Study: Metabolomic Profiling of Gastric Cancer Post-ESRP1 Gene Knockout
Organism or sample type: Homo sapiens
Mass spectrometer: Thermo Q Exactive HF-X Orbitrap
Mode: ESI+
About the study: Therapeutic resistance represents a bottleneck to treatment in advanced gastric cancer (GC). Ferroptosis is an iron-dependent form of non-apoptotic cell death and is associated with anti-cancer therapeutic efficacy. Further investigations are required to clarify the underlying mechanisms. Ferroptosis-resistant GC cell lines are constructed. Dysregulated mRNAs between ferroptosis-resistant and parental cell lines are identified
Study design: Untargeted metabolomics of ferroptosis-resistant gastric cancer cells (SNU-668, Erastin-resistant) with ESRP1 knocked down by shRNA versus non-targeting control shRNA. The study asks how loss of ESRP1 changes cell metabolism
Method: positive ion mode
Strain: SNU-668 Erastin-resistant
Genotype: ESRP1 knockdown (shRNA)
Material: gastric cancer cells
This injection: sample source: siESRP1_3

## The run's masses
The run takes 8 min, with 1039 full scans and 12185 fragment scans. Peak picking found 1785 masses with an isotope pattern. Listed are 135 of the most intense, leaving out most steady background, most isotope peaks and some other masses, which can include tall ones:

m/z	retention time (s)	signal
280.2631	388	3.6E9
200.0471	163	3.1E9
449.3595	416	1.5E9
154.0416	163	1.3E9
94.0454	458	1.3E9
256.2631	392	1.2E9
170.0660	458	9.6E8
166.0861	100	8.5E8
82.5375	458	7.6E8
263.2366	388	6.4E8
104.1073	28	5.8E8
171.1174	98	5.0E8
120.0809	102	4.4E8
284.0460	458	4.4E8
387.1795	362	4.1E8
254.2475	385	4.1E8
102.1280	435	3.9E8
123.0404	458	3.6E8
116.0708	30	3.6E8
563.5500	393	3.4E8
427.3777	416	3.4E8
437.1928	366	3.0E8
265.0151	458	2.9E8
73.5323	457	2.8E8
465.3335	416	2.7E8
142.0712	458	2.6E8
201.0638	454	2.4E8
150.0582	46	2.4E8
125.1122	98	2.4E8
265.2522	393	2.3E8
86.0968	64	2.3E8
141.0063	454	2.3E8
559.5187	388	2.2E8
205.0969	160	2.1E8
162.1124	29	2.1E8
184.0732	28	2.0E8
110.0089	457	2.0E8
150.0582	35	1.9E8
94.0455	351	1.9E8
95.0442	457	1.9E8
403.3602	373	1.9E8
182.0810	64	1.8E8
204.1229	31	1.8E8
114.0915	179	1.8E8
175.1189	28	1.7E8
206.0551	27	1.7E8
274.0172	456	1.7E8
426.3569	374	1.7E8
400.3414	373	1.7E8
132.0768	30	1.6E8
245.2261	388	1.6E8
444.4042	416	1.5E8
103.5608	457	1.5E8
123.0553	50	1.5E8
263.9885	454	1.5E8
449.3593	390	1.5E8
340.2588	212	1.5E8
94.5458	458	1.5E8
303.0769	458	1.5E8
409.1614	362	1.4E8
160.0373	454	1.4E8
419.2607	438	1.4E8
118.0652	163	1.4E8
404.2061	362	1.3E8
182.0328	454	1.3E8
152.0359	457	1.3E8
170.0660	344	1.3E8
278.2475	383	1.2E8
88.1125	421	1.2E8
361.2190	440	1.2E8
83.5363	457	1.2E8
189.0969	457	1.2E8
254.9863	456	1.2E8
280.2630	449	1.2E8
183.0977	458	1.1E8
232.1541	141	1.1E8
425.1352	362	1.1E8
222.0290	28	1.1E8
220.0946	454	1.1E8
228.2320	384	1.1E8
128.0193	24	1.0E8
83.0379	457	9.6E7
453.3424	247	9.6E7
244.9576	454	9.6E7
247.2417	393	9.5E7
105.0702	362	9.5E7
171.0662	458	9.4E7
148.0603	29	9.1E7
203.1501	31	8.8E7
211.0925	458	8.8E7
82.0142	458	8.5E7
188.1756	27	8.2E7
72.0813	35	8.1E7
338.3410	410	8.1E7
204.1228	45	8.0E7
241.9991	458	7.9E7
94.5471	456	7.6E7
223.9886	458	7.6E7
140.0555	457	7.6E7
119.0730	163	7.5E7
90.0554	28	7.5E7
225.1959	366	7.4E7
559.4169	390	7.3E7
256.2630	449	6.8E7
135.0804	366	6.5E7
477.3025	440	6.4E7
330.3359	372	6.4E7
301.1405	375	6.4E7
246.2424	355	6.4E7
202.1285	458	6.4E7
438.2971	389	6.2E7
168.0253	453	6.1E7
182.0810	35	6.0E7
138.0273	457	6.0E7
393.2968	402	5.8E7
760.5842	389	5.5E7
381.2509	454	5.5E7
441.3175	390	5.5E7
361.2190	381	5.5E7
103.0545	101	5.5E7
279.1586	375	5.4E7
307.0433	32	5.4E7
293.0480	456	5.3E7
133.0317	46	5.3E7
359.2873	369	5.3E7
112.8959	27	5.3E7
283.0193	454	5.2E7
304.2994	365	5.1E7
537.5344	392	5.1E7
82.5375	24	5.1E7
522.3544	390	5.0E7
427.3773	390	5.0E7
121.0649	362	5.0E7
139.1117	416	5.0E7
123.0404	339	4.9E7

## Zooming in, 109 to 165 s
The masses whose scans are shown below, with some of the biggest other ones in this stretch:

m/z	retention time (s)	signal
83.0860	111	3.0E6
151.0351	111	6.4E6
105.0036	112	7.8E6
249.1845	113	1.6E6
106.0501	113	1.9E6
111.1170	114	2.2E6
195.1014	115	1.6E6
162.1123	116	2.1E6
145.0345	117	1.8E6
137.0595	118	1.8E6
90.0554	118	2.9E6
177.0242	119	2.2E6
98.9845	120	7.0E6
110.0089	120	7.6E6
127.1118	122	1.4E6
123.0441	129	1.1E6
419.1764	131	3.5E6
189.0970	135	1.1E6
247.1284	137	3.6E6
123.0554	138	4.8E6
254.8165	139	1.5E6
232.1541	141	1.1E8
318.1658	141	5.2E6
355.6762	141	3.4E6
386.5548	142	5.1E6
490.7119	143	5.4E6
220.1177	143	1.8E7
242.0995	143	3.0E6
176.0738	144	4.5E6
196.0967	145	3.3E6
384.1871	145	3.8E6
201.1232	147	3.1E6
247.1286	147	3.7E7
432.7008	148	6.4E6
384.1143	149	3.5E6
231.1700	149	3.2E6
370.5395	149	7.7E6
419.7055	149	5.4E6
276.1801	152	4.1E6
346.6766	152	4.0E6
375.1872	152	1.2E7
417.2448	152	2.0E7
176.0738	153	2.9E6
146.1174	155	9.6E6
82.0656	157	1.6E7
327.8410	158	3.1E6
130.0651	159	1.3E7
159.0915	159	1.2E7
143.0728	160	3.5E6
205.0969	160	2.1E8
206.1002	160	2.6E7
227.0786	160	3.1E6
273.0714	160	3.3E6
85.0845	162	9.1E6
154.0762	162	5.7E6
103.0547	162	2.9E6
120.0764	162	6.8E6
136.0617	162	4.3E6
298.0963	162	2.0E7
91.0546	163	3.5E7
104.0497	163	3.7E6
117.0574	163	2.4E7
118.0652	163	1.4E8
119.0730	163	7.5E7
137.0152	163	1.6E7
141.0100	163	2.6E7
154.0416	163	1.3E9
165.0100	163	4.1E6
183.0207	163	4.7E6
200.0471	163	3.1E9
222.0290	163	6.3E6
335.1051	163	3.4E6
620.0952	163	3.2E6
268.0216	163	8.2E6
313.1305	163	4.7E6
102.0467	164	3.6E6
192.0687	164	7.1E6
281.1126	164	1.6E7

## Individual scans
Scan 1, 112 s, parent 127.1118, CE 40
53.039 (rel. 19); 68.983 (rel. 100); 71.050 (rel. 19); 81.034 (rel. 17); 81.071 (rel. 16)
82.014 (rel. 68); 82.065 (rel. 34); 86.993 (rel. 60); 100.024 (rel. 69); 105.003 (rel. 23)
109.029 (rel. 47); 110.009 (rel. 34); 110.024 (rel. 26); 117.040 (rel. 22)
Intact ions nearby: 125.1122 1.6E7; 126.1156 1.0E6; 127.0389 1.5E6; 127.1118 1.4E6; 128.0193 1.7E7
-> Ion formula probably C8H15O+. Another ion of the same compound would help confirm this. Some main peaks are unassigned, so the spectrum may be mixed. The spectrum may be mixed.

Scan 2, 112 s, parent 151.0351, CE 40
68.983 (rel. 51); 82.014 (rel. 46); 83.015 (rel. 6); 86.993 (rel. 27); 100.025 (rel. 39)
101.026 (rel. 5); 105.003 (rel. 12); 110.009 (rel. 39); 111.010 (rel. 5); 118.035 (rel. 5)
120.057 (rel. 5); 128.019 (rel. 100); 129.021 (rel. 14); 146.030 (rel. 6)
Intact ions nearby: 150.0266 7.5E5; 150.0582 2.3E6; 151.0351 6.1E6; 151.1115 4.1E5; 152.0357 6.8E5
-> Probably not a sample metabolite as such: magnesium adduct ion, MgC5H7N2O2+.

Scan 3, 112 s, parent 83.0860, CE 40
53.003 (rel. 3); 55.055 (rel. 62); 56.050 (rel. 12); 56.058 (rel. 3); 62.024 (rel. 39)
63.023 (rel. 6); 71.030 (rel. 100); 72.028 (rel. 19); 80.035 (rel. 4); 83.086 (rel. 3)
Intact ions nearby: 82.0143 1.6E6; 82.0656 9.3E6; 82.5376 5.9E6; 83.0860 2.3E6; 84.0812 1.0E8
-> Mass differences fit C2H4 to 55.055. By mass alone: 55.055 C4H7+. The spectrum may be mixed.

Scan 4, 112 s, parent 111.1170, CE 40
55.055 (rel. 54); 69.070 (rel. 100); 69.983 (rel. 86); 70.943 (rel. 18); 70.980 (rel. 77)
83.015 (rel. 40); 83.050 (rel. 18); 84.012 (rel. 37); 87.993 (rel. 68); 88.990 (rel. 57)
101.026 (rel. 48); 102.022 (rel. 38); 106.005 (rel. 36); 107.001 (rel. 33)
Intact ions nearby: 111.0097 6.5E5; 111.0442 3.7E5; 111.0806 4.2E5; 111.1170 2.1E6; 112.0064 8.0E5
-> Composition C8H15+; not identified further. Possibly formed in the source. Some main peaks are unassigned, so the spectrum may be mixed.

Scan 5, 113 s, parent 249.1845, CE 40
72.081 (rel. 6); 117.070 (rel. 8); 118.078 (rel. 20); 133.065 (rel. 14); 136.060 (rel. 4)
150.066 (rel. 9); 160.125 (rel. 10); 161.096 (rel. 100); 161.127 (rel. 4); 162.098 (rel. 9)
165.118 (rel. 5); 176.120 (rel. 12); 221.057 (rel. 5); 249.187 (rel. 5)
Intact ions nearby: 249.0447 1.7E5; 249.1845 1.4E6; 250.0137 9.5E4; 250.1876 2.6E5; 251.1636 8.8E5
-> C16H25O2+; most likely C16H24O2 as [M+H]+. No structure assigned.
Annotated peaks:
m/z 117.070 C9H9+ loss of C7H16O2
m/z 118.078 C9H10+•
m/z 133.065 C9H9O+ loss of C7H16O
m/z 161.096 C11H13O+ loss of C5H12O
m/z 176.120 C12H16O+•
m/z 249.187 C16H25O2+ precursor

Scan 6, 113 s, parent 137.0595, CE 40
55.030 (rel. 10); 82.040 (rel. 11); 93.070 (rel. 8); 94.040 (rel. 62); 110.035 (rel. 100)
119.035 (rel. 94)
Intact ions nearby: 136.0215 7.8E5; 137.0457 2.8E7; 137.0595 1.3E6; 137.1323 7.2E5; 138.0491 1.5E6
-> Ion formula probably C8H9O2+. A better scan would help confirm this. The spectrum may be mixed.

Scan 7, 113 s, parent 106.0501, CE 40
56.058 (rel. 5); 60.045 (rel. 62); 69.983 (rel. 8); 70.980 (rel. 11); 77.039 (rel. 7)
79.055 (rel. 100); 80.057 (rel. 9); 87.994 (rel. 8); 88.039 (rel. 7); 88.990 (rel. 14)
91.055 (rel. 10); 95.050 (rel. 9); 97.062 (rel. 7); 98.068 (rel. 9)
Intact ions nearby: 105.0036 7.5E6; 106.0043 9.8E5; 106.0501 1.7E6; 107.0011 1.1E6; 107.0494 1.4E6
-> Composition C3H8NO3+; not identified further. Some main peaks are unassigned, so the spectrum may be mixed. The spectrum may be mixed.

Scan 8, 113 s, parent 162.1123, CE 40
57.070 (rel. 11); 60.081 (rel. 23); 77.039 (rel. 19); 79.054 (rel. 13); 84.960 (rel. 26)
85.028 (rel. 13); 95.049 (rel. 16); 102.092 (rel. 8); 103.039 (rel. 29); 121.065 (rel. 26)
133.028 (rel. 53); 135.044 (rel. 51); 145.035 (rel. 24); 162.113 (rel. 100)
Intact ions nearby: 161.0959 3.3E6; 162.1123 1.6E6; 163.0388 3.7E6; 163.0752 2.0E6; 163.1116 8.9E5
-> Composition C7H16NO3+; not identified further.

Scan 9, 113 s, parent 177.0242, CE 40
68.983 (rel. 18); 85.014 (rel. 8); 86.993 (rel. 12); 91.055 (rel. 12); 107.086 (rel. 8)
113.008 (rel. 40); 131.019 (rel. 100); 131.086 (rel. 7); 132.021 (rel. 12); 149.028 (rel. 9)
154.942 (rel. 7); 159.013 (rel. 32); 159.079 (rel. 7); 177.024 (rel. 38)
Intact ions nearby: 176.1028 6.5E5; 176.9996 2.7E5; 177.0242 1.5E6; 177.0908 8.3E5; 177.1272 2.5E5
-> Probably not a sample metabolite as such: magnesium adduct ion, MgC4H9O6+. The spectrum may be mixed.

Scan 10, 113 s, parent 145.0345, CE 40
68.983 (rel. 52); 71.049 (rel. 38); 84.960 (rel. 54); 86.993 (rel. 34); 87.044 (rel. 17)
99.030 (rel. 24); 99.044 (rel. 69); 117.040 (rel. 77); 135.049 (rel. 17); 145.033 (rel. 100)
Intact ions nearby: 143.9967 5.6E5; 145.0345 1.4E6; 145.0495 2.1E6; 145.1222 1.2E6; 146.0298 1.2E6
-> Mass differences fit CO to 117.040, CH2O2 to 99.030. The spectrum may be mixed.

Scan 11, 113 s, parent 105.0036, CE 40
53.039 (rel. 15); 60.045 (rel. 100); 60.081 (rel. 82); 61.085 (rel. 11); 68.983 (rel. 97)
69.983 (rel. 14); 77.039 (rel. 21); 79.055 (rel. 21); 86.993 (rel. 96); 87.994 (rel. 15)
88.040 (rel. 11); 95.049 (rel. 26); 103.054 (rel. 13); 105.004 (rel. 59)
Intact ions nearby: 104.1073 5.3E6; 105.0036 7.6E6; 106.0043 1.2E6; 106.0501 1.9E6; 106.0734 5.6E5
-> Mass differences fit H2O to 86.993, 2 H2O to 68.983.

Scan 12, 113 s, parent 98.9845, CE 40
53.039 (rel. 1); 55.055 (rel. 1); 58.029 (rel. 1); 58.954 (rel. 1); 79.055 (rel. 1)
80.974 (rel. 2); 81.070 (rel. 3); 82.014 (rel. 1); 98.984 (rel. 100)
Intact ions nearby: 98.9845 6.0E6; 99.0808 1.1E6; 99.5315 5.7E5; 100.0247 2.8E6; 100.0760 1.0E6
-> Mass differences fit H2O to 80.974.

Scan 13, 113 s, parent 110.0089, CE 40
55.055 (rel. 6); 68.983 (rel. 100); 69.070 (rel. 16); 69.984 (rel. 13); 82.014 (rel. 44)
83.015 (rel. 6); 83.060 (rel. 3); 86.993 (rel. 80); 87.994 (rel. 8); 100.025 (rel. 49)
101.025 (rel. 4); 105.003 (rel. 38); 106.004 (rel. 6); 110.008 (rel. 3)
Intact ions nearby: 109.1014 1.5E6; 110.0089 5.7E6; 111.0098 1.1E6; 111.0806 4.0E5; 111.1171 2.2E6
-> Probably not a sample metabolite as such: magnesium adduct ion, MgC3H4NO2+.

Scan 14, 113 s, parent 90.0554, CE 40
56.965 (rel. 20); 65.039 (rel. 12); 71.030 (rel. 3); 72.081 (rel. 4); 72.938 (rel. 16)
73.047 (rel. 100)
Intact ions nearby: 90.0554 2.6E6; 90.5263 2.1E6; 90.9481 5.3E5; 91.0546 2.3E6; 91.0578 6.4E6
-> Likely siloxane background ion.

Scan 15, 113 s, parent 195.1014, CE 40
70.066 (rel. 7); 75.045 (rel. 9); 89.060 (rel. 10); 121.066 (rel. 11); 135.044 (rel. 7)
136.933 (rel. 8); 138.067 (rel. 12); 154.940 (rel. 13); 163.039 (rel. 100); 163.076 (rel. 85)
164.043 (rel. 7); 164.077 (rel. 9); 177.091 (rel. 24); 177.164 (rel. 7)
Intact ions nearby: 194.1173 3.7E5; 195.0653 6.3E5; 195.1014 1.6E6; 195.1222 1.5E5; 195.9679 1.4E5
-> C11H15O3+; most likely C11H14O3 as [M+H]+. No structure assigned.
Annotated peaks:
m/z 75.045 C3H7O2+ loss of C8H8O
m/z 121.066 C8H9O+ loss of C3H6O2
m/z 135.044 C8H7O2+ loss of C3H8O
m/z 138.067 C8H10O2+•
m/z 163.076 C10H11O2+ loss of CH4O
m/z 177.091 C11H13O2+ loss of H2O
Structure candidates for C11H14O3 [M+H]+, most likely first:
3,3-dimethoxy-1-phenylpropan-1-one, COC(CC(=O)c1ccccc1)OC 0.11
1-[3-(dimethoxymethyl)phenyl]ethanone, COC(OC)c1cccc(C(C)=O)c1 0.05
1-[4-(dimethoxymethyl)phenyl]ethanone, COC(OC)c1ccc(C(C)=O)cc1 0.03
none of these 0.81

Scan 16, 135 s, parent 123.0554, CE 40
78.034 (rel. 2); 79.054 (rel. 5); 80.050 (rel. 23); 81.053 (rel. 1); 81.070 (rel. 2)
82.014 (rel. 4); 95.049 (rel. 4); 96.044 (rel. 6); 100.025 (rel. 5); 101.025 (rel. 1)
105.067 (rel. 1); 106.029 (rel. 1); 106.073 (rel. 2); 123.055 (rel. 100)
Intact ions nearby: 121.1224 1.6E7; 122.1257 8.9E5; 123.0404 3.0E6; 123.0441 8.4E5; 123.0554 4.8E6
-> Likely Nicotinamide, NC(=O)c1cccnc1 (C6H6N2O, [M+H]+). Class: Pyridines and derivatives. The spectrum may be mixed.
Annotated peaks:
m/z 78.034 C5H4N+ loss of CH3NO
m/z 80.050 C5H6N+ loss of HNCO
m/z 96.044 C5H6NO+ loss of HCN
m/z 106.029 C6H4NO+ loss of NH3
m/z 123.055 C6H7N2O+ precursor
Structure candidates for C6H6N2O [M+H]+, most likely first:
Nicotinamide, NC(=O)c1cccnc1 0.70
none of these 0.30

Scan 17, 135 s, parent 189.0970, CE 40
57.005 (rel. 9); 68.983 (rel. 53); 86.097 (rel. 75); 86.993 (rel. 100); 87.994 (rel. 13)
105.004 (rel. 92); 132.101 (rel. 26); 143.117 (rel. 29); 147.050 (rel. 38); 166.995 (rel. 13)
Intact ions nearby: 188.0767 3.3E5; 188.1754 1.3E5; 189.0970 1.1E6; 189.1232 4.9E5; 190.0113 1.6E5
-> Mass differences fit C3H6 to 147.050.

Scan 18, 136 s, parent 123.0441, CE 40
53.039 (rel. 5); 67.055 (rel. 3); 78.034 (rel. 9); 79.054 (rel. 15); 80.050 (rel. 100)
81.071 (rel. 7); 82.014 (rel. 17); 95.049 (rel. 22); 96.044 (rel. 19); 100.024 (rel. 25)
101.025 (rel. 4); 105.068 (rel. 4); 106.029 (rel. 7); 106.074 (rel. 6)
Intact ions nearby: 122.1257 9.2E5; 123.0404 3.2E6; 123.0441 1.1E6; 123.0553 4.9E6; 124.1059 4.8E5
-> C7H7O2+; most likely C7H6O2 as [M+H]+. No structure assigned. The spectrum may be mixed.

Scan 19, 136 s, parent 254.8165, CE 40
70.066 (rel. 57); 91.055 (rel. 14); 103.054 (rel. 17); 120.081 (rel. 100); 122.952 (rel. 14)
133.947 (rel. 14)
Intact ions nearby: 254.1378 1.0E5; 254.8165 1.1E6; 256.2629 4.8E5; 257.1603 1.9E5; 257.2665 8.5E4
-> Unknown.

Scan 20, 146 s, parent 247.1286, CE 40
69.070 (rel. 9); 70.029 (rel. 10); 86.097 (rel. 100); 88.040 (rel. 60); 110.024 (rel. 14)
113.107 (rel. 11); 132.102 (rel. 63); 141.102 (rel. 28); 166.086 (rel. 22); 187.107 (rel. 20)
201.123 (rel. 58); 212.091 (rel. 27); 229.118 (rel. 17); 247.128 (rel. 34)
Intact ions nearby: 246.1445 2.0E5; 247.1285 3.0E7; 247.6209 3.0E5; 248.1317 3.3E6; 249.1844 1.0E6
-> C10H19N2O5+; most likely C10H18N2O5 as [M+H]+. No structure assigned.
Annotated peaks:
m/z 69.070 C5H9+ loss of C5H10N2O5
m/z 70.029 C3H4NO+ loss of C7H15NO4
m/z 86.097 C5H12N+ loss of C5H7NO5
m/z 88.040 C3H6NO2+ loss of C7H13NO3
m/z 110.024 C5H4NO2+
m/z 113.107 C6H13N2+ loss of C4H6O5
m/z 132.102 C6H14NO2+ loss of C4H5NO3
m/z 141.102 C7H13N2O+ loss of C3H6O4
m/z 166.086 C9H12NO2+
m/z 187.107 C8H15N2O3+ loss of C2H4O2
m/z 201.123 C9H17N2O3+ loss of CH2O2
m/z 212.091 C10H14NO4+ loss of H2O + NH3
m/z 229.118 C10H17N2O4+ loss of H2O
m/z 247.128 C10H19N2O5+ precursor
Structure candidates for C10H18N2O5 [M+H]+, most likely first:
Asp-Ile, CCC(C)C(NC(=O)C(N)CC(=O)O)C(=O)O 0.23
aspartylleucine, CC(C)CC(NC(=O)C(N)CC(=O)O)C(=O)O 0.15
none of these 0.62

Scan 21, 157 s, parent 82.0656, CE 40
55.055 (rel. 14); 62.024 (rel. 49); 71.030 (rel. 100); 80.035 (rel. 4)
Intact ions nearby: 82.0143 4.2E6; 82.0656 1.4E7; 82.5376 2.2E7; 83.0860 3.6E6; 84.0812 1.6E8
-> By mass alone: 55.055 C4H7+. The spectrum may be mixed.

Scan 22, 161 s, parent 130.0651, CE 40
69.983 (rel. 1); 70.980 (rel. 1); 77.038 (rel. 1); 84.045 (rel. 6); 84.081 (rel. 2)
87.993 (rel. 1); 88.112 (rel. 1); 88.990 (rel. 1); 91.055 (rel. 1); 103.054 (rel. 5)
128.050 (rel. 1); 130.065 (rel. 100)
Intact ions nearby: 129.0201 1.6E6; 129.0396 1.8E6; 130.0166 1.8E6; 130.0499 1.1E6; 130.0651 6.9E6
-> Ion formula probably C9H8N+.

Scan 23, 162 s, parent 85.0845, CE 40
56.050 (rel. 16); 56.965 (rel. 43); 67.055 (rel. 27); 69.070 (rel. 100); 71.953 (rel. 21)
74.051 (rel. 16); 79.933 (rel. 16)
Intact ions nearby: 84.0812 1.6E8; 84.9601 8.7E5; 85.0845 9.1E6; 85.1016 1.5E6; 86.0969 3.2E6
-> No annotation.

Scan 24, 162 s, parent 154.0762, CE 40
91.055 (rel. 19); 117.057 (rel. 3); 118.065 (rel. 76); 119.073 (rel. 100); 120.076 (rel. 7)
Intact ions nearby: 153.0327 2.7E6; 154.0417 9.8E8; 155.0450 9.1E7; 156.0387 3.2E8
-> By mass alone: 91.055 C7H7+. Often a marker: 91.055 (benzyl or tropylium); isomers are possible. The spectrum may be mixed.

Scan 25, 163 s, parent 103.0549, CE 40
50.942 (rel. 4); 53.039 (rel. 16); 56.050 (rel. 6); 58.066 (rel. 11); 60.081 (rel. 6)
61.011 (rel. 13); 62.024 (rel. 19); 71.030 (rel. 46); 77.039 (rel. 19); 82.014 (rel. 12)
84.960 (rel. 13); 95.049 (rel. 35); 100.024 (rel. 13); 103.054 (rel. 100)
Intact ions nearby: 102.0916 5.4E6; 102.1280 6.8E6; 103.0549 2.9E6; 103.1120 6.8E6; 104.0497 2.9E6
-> Mass differences fit CH4O to 71.030. By mass alone: 77.039 C6H5+. The spectrum may be mixed.

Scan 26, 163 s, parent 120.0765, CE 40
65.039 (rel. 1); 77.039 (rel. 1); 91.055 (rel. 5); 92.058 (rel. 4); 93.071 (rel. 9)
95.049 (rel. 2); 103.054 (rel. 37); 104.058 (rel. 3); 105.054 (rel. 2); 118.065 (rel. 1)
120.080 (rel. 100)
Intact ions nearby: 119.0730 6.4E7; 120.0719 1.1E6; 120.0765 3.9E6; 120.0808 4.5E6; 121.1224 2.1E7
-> Unknown. The spectrum may be mixed.

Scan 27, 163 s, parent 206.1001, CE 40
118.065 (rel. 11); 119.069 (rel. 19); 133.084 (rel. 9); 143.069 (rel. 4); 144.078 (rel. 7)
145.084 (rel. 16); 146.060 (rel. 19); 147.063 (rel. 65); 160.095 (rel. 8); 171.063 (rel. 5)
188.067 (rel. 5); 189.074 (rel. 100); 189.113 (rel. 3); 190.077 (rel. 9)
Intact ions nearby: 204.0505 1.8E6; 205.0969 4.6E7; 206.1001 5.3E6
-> Composition C11H13N2O2+; not identified further. The selected precursor is its M+1 isotope peak.

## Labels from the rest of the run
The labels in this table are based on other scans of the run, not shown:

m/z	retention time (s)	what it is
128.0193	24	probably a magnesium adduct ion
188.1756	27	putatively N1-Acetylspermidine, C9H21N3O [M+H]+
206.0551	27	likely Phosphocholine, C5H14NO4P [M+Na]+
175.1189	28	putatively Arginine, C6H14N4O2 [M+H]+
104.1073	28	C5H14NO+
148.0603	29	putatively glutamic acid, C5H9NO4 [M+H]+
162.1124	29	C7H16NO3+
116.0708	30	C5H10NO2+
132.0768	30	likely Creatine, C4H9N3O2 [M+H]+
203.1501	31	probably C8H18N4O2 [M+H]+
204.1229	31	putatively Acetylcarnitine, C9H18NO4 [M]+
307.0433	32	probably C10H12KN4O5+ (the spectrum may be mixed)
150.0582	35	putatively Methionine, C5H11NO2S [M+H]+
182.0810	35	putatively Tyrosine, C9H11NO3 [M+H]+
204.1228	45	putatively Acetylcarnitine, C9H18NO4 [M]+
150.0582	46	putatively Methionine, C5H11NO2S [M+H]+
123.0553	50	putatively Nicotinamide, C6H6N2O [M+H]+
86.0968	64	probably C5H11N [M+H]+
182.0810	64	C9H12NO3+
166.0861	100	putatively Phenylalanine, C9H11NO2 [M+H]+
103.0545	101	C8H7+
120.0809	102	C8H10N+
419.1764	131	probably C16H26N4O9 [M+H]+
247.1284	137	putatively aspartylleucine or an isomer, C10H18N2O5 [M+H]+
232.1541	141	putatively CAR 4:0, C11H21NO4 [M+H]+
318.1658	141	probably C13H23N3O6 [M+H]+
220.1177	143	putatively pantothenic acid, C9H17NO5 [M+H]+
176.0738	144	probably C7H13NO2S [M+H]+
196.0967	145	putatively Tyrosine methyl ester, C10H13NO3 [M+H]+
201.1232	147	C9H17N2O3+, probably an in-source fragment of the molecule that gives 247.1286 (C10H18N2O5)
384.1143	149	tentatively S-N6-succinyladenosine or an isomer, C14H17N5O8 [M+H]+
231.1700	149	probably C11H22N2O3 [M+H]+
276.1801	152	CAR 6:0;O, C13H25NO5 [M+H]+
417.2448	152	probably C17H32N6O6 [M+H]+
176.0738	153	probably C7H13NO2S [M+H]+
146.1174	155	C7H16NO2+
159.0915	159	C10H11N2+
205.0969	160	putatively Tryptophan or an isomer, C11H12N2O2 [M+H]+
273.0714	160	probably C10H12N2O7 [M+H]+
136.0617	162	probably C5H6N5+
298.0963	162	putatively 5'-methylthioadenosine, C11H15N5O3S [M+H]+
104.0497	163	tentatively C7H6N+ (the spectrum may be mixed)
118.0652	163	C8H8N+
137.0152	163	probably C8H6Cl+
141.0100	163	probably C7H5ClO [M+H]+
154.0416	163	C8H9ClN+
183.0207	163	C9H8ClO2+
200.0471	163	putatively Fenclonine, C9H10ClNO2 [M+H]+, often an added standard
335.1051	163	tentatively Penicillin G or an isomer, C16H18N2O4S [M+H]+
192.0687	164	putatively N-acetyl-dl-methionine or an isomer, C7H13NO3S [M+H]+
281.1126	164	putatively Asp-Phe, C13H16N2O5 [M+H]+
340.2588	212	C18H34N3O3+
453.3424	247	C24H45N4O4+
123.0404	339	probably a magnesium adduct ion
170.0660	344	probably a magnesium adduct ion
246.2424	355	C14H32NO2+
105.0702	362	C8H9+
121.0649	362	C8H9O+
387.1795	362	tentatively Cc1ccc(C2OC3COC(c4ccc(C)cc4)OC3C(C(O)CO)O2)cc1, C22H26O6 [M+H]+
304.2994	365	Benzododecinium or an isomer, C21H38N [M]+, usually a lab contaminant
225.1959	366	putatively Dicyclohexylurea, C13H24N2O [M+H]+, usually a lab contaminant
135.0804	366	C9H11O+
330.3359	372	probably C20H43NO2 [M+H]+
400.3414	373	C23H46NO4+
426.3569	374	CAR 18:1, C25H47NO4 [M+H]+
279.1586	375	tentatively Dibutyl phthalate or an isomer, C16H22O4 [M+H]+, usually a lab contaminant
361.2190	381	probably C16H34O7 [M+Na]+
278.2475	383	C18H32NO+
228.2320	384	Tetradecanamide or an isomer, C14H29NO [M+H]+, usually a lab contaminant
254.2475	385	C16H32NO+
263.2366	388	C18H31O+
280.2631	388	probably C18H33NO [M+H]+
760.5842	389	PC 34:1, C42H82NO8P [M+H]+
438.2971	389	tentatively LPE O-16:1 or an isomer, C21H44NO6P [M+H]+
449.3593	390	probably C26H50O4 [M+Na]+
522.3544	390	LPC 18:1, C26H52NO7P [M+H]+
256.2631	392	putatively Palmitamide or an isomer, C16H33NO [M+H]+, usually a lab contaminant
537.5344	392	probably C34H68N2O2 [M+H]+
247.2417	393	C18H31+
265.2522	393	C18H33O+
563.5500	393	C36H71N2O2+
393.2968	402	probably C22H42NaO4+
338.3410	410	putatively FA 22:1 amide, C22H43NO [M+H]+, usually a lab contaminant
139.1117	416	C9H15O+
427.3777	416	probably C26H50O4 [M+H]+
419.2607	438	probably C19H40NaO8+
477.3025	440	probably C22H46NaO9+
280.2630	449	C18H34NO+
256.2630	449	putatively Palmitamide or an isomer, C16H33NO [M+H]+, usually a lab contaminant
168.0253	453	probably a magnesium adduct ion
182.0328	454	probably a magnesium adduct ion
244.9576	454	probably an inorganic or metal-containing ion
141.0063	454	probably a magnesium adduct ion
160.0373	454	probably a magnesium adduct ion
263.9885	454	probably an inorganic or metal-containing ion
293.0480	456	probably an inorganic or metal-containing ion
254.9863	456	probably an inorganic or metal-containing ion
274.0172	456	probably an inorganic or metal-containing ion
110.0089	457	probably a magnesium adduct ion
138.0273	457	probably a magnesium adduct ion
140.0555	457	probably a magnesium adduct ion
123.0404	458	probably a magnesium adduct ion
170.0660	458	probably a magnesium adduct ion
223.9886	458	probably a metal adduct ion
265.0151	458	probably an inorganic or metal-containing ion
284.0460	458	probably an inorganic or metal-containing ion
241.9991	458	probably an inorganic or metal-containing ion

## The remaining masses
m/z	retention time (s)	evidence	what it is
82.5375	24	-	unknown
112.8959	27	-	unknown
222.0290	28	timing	probably [M+K]+ of the molecule that gives 206.0551 (likely Phosphocholine)
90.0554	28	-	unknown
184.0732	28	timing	probably [M+H]+ of the molecule that gives 206.0551 (likely Phosphocholine)
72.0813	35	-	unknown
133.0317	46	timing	probably [M+H-NH3]+ of the molecule that gives 150.0582 (putatively Methionine)
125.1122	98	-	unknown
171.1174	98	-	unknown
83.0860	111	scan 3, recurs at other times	unknown (perhaps background, or a peak's tail)
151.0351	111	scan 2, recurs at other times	probably a magnesium adduct ion (perhaps background, or a peak's tail)
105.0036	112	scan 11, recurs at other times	unknown (perhaps background, or a peak's tail)
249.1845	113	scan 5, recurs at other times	probably C16H24O2 [M+H]+ (perhaps background, or a peak's tail)
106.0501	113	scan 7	probably C3H8NO3+ (the spectrum may be mixed)
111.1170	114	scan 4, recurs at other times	probably C8H15+ (the spectrum may be mixed) (perhaps background, or a peak's tail)
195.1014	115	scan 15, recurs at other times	probably C11H14O3 [M+H]+ (perhaps background, or a peak's tail)
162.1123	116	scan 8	probably C7H16NO3+
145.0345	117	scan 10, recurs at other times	unknown (perhaps background, or a peak's tail)
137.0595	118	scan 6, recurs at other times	tentatively C8H9O2+ (the spectrum may be mixed) (perhaps background, or a peak's tail)
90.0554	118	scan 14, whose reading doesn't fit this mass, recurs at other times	unknown (perhaps background, or a peak's tail)
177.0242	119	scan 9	probably a magnesium adduct ion
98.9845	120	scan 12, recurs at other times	unknown (perhaps background, or a peak's tail)
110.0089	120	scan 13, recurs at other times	probably a magnesium adduct ion (perhaps background, or a peak's tail)
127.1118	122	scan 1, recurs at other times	tentatively C8H15O+ (the spectrum may be mixed) (perhaps background, or a peak's tail)
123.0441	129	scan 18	probably C7H6O2 [M+H]+ (the spectrum may be mixed)
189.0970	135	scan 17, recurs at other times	unknown (perhaps background, or a peak's tail)
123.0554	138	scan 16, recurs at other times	likely Nicotinamide, C6H6N2O [M+H]+ (the spectrum may be mixed) (perhaps background, or a peak's tail)
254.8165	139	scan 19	unknown
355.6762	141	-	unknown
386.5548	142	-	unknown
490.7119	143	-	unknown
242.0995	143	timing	probably [M+Na]+ of the molecule that gives 220.1177 (putatively pantothenic acid)
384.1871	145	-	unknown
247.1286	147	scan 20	probably C10H18N2O5 [M+H]+
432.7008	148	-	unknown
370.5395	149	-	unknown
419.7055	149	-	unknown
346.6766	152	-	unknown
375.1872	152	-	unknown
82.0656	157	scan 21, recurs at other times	unknown (perhaps background, or a peak's tail)
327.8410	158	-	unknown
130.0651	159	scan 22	tentatively C9H8N+
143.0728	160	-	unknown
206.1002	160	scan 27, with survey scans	probably an isotope peak of 205.0969
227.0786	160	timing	probably [M+Na]+ of the molecule that gives 205.0969 (putatively Tryptophan or an isomer)
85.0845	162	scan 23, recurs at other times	unknown (perhaps background, or a peak's tail)
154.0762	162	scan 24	unknown
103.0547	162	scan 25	unknown
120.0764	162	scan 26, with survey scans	probably an isotope peak of 119.0730
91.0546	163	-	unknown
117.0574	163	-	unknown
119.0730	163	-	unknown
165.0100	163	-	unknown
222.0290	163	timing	probably [M+Na]+ of the molecule that gives 200.0471 (putatively Fenclonine), often an added standard
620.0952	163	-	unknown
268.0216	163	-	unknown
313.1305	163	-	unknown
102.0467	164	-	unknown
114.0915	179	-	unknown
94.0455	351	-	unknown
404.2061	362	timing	probably [M+NH4]+ of the molecule that gives 387.1795 (C22H26O6)
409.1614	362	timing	probably [M+Na]+ of the molecule that gives 387.1795 (C22H26O6)
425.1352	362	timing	probably [M+K]+ of the molecule that gives 387.1795 (C22H26O6)
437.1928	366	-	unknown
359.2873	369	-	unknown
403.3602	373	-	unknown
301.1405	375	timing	probably [M+Na]+ of the molecule that gives 279.1586 (tentatively Dibutyl phthalate or an isomer), usually a lab contaminant
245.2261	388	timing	probably [M+H-H2O]+ of the molecule that gives 263.2366 (C18H30O)
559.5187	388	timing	probably [2M+H]+ of the molecule that gives 280.2631 (C18H33NO)
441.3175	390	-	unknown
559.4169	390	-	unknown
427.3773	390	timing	probably [M+H]+ of the molecule that gives 449.3593 (C26H50O4)
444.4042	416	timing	probably [M+NH4]+ of the molecule that gives 427.3777 (C26H50O4)
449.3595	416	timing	probably [M+Na]+ of the molecule that gives 427.3777 (C26H50O4)
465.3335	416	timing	probably [M+K]+ of the molecule that gives 427.3777 (C26H50O4)
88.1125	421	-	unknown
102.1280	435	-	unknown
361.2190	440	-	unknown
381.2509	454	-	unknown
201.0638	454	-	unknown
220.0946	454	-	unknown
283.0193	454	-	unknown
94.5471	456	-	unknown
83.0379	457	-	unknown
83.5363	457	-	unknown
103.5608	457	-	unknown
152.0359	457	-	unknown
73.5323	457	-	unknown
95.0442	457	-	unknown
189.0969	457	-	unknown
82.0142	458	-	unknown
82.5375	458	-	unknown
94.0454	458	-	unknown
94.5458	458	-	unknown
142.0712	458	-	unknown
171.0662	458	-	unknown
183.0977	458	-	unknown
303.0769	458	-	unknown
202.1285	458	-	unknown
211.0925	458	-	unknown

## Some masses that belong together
- At 27 s, 3 masses probably come from one molecule, likely Phosphocholine (C5H14NO4P): 206.0551 [M+Na]+, 184.0732 [M+H]+ and 222.0290 [M+K]+.
- At 46 s, 2 masses probably come from one molecule, putatively Methionine (C5H11NO2S): 150.0582 [M+H]+ and 133.0317 [M+H-NH3]+.
- At 143 s, 2 masses probably come from one molecule, putatively pantothenic acid (C9H17NO5): 220.1177 [M+H]+ and 242.0995 [M+Na]+.
- At 147 s, 2 masses probably come from one molecule, C10H18N2O5: 247.1286 [M+H]+ and 201.1232 fragment.
- At 160 s, 2 masses probably come from one molecule, putatively Tryptophan or an isomer (C11H12N2O2): 205.0969 [M+H]+ and 227.0786 [M+Na]+.
- At 163 s, 2 masses probably come from one molecule, putatively Fenclonine (C9H10ClNO2), often an added standard: 200.0471 [M+H]+ and 222.0290 [M+Na]+.
- At 362 s, 4 masses probably come from one molecule, tentatively Cc1ccc(C2OC3COC(c4ccc(C)cc4)OC3C(C(O)CO)O2)cc1 (C22H26O6): 387.1795 [M+H]+, 409.1614 [M+Na]+, 404.2061 [M+NH4]+ and 425.1352 [M+K]+.
- At 375 s, 2 masses probably come from one molecule, tentatively Dibutyl phthalate or an isomer (C16H22O4), usually a lab contaminant: 279.1586 [M+H]+ and 301.1405 [M+Na]+.
- At 388 s, 2 masses probably come from one molecule, C18H33NO: 280.2631 [M+H]+ and 559.5187 [2M+H]+.
- At 388 s, 2 masses probably come from one molecule, C18H30O: 263.2366 [M+H]+ and 245.2261 [M+H-H2O]+.
- At 390 s, 2 masses probably come from one molecule, C26H50O4: 449.3593 [M+Na]+ and 427.3773 [M+H]+.
- At 416 s, 4 masses probably come from one molecule, C26H50O4: 427.3777 [M+H]+, 449.3595 [M+Na]+, 444.4042 [M+NH4]+ and 465.3335 [M+K]+.